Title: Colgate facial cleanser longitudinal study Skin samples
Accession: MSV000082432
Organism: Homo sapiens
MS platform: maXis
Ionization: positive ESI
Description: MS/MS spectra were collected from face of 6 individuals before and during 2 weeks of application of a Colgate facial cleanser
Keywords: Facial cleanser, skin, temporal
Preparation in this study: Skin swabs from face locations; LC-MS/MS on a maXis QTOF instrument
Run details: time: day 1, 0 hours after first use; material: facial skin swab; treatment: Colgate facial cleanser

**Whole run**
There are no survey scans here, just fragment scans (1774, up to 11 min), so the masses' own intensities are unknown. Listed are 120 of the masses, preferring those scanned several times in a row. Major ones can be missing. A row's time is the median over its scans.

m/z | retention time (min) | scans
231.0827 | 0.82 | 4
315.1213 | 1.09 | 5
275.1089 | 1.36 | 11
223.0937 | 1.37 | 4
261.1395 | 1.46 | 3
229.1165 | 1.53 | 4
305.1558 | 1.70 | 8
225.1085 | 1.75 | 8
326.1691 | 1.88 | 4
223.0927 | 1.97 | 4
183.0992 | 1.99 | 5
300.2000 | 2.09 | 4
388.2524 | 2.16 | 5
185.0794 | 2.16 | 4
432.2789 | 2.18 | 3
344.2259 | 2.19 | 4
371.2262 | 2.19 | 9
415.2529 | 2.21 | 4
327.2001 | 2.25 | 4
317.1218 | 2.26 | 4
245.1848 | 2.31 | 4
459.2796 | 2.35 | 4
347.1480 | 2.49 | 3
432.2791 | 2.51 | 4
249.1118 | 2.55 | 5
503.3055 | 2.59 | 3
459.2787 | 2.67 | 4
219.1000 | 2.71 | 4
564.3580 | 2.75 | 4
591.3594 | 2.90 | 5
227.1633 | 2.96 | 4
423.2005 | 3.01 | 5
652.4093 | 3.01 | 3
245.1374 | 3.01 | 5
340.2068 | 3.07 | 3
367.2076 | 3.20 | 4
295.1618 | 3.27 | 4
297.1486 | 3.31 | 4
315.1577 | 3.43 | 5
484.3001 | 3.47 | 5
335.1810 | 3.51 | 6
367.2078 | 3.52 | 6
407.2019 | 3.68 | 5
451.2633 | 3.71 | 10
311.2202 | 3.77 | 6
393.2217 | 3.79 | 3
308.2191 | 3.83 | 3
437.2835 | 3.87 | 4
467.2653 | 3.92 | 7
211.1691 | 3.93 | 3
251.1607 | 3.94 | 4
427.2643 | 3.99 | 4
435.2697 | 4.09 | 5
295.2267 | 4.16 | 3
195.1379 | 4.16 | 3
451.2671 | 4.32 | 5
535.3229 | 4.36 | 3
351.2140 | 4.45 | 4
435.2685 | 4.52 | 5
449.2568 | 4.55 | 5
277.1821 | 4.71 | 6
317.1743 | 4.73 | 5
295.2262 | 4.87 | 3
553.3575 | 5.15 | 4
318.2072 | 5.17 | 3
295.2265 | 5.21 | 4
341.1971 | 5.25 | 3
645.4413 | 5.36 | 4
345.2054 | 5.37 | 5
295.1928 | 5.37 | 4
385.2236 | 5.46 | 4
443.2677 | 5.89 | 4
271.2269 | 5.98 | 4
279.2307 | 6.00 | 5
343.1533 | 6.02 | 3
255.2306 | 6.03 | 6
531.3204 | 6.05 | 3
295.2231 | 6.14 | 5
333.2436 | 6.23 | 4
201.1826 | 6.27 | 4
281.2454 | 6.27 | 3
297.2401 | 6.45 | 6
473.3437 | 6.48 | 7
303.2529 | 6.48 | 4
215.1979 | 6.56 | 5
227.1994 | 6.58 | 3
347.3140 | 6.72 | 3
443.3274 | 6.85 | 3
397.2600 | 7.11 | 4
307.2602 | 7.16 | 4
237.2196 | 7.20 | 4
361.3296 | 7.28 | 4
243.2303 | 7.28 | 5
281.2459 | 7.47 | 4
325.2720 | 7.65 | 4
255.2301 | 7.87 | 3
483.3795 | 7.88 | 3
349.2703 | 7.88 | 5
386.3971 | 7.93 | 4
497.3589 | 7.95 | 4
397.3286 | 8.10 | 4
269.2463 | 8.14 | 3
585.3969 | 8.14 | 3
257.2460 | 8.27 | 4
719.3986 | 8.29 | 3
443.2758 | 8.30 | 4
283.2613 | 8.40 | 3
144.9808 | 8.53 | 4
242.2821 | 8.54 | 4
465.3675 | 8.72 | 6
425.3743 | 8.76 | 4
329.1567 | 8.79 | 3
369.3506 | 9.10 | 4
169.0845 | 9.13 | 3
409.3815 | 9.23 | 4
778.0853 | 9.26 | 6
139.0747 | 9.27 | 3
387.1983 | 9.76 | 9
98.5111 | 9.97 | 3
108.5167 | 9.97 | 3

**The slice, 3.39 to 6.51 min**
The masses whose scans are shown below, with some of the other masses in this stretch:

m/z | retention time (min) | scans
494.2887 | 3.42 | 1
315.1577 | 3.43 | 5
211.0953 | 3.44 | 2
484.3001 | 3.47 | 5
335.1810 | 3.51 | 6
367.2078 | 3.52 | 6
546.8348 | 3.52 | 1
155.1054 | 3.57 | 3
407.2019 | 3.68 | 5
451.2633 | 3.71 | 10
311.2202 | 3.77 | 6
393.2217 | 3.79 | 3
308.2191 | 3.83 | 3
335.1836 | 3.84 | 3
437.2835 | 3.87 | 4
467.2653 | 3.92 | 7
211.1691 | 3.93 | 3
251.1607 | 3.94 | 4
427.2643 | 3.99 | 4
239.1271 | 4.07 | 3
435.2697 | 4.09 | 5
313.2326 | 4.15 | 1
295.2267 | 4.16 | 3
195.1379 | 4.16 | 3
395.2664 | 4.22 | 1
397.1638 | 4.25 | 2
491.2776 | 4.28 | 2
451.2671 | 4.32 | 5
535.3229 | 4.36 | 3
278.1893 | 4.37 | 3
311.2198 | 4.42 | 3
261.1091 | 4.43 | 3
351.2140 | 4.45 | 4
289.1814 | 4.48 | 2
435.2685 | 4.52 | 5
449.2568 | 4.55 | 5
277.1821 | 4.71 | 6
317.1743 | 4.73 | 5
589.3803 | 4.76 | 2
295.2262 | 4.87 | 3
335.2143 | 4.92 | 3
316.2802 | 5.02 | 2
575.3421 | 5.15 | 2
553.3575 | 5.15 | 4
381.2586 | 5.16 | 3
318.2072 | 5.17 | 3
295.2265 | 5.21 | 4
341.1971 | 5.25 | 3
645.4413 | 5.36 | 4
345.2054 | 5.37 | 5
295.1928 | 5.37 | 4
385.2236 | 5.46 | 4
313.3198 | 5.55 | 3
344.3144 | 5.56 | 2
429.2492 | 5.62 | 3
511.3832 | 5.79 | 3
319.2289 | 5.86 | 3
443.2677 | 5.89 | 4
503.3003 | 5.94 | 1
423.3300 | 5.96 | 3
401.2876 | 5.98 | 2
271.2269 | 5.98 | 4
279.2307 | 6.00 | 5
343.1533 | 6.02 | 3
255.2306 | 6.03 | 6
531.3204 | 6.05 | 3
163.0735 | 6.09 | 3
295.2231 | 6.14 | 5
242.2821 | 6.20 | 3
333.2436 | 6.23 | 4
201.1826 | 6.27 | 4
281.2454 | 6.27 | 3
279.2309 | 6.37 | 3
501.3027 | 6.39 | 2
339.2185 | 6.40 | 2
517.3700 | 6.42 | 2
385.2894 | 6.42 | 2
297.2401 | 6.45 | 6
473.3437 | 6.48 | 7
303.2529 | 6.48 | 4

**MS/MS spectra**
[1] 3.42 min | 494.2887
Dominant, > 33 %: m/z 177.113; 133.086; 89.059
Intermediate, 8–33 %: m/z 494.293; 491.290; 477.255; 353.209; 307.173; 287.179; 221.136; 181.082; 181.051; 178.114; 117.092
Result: Low-mass fragments fit 117.092 C6H13O2+, 89.059 C4H9O2+. Formula: undetermined. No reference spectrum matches.

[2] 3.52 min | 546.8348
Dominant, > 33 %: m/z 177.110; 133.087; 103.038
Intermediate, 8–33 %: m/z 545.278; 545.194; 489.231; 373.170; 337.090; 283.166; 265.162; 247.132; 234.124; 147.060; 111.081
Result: Low-mass fragments fit 111.081 C7H11O+, 103.038 C4H7O3+. Formula: undetermined. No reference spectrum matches.

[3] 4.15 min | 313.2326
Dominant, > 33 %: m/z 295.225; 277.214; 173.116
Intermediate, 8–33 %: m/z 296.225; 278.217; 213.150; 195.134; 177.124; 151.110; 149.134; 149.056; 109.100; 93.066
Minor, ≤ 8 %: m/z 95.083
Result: Ranked ion formulas (unconfirmed): C16H34NaO4+ 0.08. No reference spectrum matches.

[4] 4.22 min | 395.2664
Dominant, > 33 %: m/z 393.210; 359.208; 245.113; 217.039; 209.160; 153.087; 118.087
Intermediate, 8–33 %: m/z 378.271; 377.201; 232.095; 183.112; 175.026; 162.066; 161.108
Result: Formula: undetermined. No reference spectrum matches.

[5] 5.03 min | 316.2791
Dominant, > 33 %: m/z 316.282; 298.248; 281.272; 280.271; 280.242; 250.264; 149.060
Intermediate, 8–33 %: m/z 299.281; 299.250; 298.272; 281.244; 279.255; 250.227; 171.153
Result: Formula: undetermined. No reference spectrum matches.

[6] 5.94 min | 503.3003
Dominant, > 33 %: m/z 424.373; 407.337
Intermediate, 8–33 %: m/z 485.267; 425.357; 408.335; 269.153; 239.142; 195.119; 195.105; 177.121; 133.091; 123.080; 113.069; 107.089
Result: Formula: undetermined. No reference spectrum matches.

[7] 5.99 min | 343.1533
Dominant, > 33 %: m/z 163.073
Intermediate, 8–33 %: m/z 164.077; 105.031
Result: Composition C20H23O5+; not identified further. A better scan would help confirm this. Much of the strong signal is not assigned to this ion.

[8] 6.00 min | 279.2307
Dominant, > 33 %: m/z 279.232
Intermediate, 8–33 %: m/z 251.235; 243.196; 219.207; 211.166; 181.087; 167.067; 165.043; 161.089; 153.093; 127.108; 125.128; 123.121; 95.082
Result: Composition C18H31O2+; not identified further. A better scan would help confirm this. Much of the strong signal is not assigned to this ion.

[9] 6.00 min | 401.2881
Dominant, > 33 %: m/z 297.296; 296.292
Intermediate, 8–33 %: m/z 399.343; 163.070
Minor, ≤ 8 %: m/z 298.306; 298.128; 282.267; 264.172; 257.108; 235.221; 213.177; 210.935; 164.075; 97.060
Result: Composition C20H42NaO6+; not identified further. Another ion of the same compound would help confirm this.

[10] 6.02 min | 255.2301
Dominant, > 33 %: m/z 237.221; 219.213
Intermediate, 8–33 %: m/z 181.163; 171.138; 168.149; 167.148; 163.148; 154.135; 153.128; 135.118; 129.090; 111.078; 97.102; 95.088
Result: Ion C16H31O2+, likely [M+H]+ of C16H30O2; structure open.
Peaks: 97.102 C7H13+; 129.090 C7H13O2+; 135.118 C10H15+; 153.128 C10H17O+; 171.138 C10H19O2+ (loss of C6H12); 237.221 C16H29O+ (loss of H2O)

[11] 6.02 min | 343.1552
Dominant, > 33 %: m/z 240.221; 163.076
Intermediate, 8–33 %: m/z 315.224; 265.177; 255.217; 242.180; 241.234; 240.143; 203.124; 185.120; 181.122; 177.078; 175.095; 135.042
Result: Best ion formula, uncertain: C20H23O5+. A better scan would help confirm this.

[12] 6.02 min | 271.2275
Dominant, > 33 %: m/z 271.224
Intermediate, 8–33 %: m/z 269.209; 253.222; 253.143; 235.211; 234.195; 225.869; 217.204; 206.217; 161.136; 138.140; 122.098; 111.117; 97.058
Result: Composition C16H31O3+; not identified further. A better scan would help confirm this. Much of the strong signal is not assigned to this ion.

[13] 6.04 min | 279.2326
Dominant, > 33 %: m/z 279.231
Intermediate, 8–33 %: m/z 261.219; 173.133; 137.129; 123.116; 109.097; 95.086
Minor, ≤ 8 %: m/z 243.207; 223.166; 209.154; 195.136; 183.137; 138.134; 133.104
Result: Composition C18H31O2+; not identified further. A better scan would help confirm this.

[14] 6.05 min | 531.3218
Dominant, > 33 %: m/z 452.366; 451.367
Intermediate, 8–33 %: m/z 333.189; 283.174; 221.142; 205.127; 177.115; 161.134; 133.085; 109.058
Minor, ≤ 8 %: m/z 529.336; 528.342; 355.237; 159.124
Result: Best ion formula, uncertain: C24H51O10S+. A better scan would help confirm this.

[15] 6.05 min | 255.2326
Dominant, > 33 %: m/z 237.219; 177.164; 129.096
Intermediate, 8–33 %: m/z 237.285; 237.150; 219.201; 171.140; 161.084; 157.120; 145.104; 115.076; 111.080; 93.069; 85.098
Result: Ion C16H31O2+, likely [M+H]+ of C16H30O2; structure open. Much of the strong signal is not assigned to this ion.

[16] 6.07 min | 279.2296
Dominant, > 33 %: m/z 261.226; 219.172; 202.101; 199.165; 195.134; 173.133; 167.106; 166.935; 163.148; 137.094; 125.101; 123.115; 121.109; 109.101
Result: Low-mass fragments fit 163.148 C12H19+, 109.101 C8H13+. Formula: undetermined. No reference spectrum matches.

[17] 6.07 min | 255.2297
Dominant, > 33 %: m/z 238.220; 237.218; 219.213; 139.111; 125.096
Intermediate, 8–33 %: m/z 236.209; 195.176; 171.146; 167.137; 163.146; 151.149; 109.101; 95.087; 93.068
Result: Losses from the precursor: H2O to 237.218. Low-mass fragments fit 109.101 C8H13+. Formula: undetermined. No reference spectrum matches.

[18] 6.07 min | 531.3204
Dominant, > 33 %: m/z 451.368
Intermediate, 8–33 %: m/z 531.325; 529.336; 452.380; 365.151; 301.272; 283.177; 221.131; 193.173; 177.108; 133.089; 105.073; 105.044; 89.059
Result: Best ion formula, uncertain: C24H51O10S+. A better scan would help confirm this. Much of the strong signal is not assigned to this ion.

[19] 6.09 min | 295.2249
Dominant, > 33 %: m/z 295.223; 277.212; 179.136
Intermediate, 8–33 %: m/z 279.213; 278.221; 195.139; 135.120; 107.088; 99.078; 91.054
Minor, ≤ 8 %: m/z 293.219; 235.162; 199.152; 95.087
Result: Low-mass fragments fit 91.054 C7H7+. Formula: undetermined. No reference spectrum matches.

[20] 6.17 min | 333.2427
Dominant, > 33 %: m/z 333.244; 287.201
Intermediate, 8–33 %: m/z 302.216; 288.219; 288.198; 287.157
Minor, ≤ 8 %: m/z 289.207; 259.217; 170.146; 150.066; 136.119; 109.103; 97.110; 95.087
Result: Best ion formula, uncertain: C21H33O3+.
Peaks: 95.087 C7H11+; 287.201 C19H27O2+ (loss of C2H6O); 333.244 C21H33O3+ (precursor)
Chance of each structure for C21H32O3 [M+H]+: ethyl 8-oxo-8-(4-pentylphenyl)octanoate, CCCCCc1ccc(C(=O)CCCCCCC(=O)OCC)cc1 (0.07); ethyl 7-(4-hexylphenyl)-7-oxoheptanoate, CCCCCCc1ccc(C(=O)CCCCCC(=O)OCC)cc1 (0.07); CCOC(C)(C)CCC(C)=CCCOc1ccc2c(c1)OCC2C (0.05); other (0.81)

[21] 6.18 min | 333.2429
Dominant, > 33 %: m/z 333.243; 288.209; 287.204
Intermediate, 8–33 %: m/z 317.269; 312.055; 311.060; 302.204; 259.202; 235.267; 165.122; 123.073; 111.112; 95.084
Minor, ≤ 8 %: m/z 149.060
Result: Ion C18H37O3S+, likely [M+H]+ of C18H36O3S; structure open. A better scan would help confirm this.
Peaks: 287.204 C16H31O2S+ (loss of C2H6O); 333.243 C18H37O3S+ (precursor)

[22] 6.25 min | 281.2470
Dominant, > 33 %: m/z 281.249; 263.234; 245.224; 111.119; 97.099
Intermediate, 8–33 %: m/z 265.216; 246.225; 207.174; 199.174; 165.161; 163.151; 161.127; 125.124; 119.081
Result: Composition C18H33O2+; not identified further. Much of the strong signal is not assigned to this ion.

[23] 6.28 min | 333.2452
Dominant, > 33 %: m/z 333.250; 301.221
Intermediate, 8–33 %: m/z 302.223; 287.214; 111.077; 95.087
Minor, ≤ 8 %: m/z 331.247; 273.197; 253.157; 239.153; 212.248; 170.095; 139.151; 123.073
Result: Ion C18H37O3S+, likely [M+H]+ of C18H36O3S; structure open. A better scan would help confirm this.
Peaks: 301.221 C17H33O2S+ (loss of CH4O)

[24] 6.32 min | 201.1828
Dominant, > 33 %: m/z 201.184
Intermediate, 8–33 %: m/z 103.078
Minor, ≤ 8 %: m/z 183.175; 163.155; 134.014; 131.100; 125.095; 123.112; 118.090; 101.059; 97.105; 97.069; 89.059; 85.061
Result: Best ion formula, uncertain: C12H25O2+. A better scan would help confirm this.

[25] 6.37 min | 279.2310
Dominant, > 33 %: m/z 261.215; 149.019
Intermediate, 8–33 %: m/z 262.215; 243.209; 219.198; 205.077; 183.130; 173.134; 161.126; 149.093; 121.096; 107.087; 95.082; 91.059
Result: Losses from the precursor: 2 H2O to 243.209. Formula: undetermined. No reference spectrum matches.

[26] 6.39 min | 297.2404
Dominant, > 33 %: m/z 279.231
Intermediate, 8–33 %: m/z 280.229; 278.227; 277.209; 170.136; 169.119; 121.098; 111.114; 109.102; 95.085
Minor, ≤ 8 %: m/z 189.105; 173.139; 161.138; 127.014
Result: Best ion formula, uncertain: C18H33O3+.
Peaks: 95.085 C7H11+; 109.102 C8H13+; 279.231 C18H31O2+ (loss of H2O)

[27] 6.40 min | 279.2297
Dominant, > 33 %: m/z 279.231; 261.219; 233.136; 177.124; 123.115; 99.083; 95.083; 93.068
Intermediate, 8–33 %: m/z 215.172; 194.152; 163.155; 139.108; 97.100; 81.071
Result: Best ion formula, uncertain: C16H32NaO2+.

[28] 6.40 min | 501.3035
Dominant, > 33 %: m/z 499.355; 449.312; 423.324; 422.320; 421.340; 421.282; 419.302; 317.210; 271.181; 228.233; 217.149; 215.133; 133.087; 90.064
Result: Composition C24H46NaO9+; not identified further. A better scan would help confirm this. Much of the strong signal is not assigned to this ion.

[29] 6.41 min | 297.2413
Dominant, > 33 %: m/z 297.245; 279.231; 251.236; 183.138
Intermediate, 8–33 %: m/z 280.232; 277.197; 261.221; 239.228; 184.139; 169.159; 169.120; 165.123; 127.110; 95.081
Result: Losses from the precursor: H2O to 279.231, 2 H2O to 261.221, CH2O2 to 251.236. Ranked ion formulas (unconfirmed): C18H33O3+ 0.94. Under C18H33O3+: assigned product ions: 279.231 C18H31O2+, 261.221 C18H29O+, 251.236 C17H31O+, 183.138 C11H19O2+, 169.159 C11H21O+. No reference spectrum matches.

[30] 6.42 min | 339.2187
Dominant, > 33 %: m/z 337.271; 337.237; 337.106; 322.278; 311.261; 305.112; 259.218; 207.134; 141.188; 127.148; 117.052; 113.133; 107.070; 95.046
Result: Best ion formula, uncertain: C16H35O5S+. A better scan would help confirm this. Much of the strong signal is not assigned to this ion.

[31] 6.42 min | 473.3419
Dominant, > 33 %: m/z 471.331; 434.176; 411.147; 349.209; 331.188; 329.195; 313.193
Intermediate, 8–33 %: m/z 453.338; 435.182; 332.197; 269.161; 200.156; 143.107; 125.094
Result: Losses from the precursor: HF to 453.338. Formula: undetermined. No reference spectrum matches.

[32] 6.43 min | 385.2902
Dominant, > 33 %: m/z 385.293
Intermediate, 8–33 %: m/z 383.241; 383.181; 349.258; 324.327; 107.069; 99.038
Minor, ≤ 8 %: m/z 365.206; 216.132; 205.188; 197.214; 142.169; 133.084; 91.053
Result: Best ion formula, uncertain: C20H42NaO5+. Another ion of the same compound would help confirm this.

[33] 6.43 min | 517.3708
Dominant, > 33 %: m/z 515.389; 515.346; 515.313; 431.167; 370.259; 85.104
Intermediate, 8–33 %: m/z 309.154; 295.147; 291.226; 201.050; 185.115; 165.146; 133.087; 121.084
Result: Best ion formula, uncertain: C26H54NaO8+. Another ion of the same compound would help confirm this.

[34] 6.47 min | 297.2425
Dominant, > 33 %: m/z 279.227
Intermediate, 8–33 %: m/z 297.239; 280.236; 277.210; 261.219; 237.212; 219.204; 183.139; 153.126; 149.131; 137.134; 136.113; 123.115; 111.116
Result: Composition C18H33O3+; not identified further. Much of the strong signal is not assigned to this ion.

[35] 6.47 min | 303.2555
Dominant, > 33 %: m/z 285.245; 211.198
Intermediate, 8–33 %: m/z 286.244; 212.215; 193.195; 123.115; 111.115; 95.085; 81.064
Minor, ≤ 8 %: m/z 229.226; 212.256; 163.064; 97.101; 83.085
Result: Losses from the precursor: H2O to 285.245. Low-mass fragments fit 111.115 C8H15+, 97.101 C7H13+, 95.085 C7H11+, 83.085 C6H11+. Formula: undetermined. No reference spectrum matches.

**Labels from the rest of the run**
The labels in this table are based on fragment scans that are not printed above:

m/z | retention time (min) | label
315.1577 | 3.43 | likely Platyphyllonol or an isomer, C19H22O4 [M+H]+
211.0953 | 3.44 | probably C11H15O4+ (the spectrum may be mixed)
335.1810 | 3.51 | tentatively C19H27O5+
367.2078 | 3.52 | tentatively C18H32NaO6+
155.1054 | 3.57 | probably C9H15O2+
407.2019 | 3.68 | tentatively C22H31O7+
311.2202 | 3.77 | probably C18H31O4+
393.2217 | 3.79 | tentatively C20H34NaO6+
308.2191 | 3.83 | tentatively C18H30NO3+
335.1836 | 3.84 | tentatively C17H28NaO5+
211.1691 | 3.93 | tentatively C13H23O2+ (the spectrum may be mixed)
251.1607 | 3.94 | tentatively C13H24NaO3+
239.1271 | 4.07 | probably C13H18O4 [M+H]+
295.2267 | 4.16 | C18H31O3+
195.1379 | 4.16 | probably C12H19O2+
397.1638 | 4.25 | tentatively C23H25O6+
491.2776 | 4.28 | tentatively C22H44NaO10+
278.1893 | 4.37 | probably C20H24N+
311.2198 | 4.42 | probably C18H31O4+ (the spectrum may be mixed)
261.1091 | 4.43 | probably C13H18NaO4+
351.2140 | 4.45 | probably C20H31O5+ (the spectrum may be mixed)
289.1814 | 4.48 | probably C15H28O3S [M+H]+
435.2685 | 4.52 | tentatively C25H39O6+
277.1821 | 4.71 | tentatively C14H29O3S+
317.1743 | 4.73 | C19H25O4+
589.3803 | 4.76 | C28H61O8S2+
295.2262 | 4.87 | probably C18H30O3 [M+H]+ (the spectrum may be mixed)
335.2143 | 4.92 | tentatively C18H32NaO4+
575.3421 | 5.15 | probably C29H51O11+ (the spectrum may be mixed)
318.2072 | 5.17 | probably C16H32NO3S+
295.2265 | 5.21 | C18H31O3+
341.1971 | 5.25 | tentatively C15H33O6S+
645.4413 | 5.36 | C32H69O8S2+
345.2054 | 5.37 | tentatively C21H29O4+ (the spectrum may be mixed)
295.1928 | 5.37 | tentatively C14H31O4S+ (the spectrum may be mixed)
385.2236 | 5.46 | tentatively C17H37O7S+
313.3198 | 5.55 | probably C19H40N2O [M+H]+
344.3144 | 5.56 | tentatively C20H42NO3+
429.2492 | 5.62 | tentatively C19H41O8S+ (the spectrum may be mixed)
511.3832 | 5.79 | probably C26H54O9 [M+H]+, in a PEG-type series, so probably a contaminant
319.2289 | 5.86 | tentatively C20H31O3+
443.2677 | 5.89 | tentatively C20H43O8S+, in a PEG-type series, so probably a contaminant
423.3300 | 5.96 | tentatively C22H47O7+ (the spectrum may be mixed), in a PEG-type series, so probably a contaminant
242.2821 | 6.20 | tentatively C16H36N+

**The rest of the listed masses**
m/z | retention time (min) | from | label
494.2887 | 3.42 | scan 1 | unknown
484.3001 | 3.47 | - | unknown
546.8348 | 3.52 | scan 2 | unknown
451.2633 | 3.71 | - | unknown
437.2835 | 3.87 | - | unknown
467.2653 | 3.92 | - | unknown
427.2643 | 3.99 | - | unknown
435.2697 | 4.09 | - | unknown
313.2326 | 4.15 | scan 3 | unknown
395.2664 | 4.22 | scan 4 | unknown
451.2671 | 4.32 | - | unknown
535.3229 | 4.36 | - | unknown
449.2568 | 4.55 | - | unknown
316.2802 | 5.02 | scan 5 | unknown
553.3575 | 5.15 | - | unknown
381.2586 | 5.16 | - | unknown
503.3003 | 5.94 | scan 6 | unknown
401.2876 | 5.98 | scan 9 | probably C20H42NaO6+
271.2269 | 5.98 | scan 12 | probably C16H31O3+ (the spectrum may be mixed)
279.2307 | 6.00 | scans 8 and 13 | probably C18H31O2+ (the spectrum may be mixed)
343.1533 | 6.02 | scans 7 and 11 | probably C20H23O5+ (the spectrum may be mixed)
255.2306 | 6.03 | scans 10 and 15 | probably C16H30O2 [M+H]+
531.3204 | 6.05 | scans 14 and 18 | tentatively C24H51O10S+, in a PEG-type series, so probably a contaminant
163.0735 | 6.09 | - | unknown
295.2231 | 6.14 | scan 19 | unknown
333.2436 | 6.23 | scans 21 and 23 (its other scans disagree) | probably C18H36O3S [M+H]+
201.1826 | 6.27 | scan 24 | tentatively C12H25O2+
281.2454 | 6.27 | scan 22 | probably C18H33O2+ (the spectrum may be mixed)
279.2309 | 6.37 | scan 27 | tentatively C16H32NaO2+
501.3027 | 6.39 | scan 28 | probably C24H46NaO9+ (the spectrum may be mixed)
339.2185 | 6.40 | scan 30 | tentatively C16H35O5S+ (the spectrum may be mixed)
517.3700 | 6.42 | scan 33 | tentatively C26H54NaO8+
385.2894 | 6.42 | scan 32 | tentatively C20H42NaO5+
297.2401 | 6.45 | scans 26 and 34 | tentatively C18H33O3+, in a PEG-type series, so probably a contaminant
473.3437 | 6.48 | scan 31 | unknown
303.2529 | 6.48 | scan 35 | unknown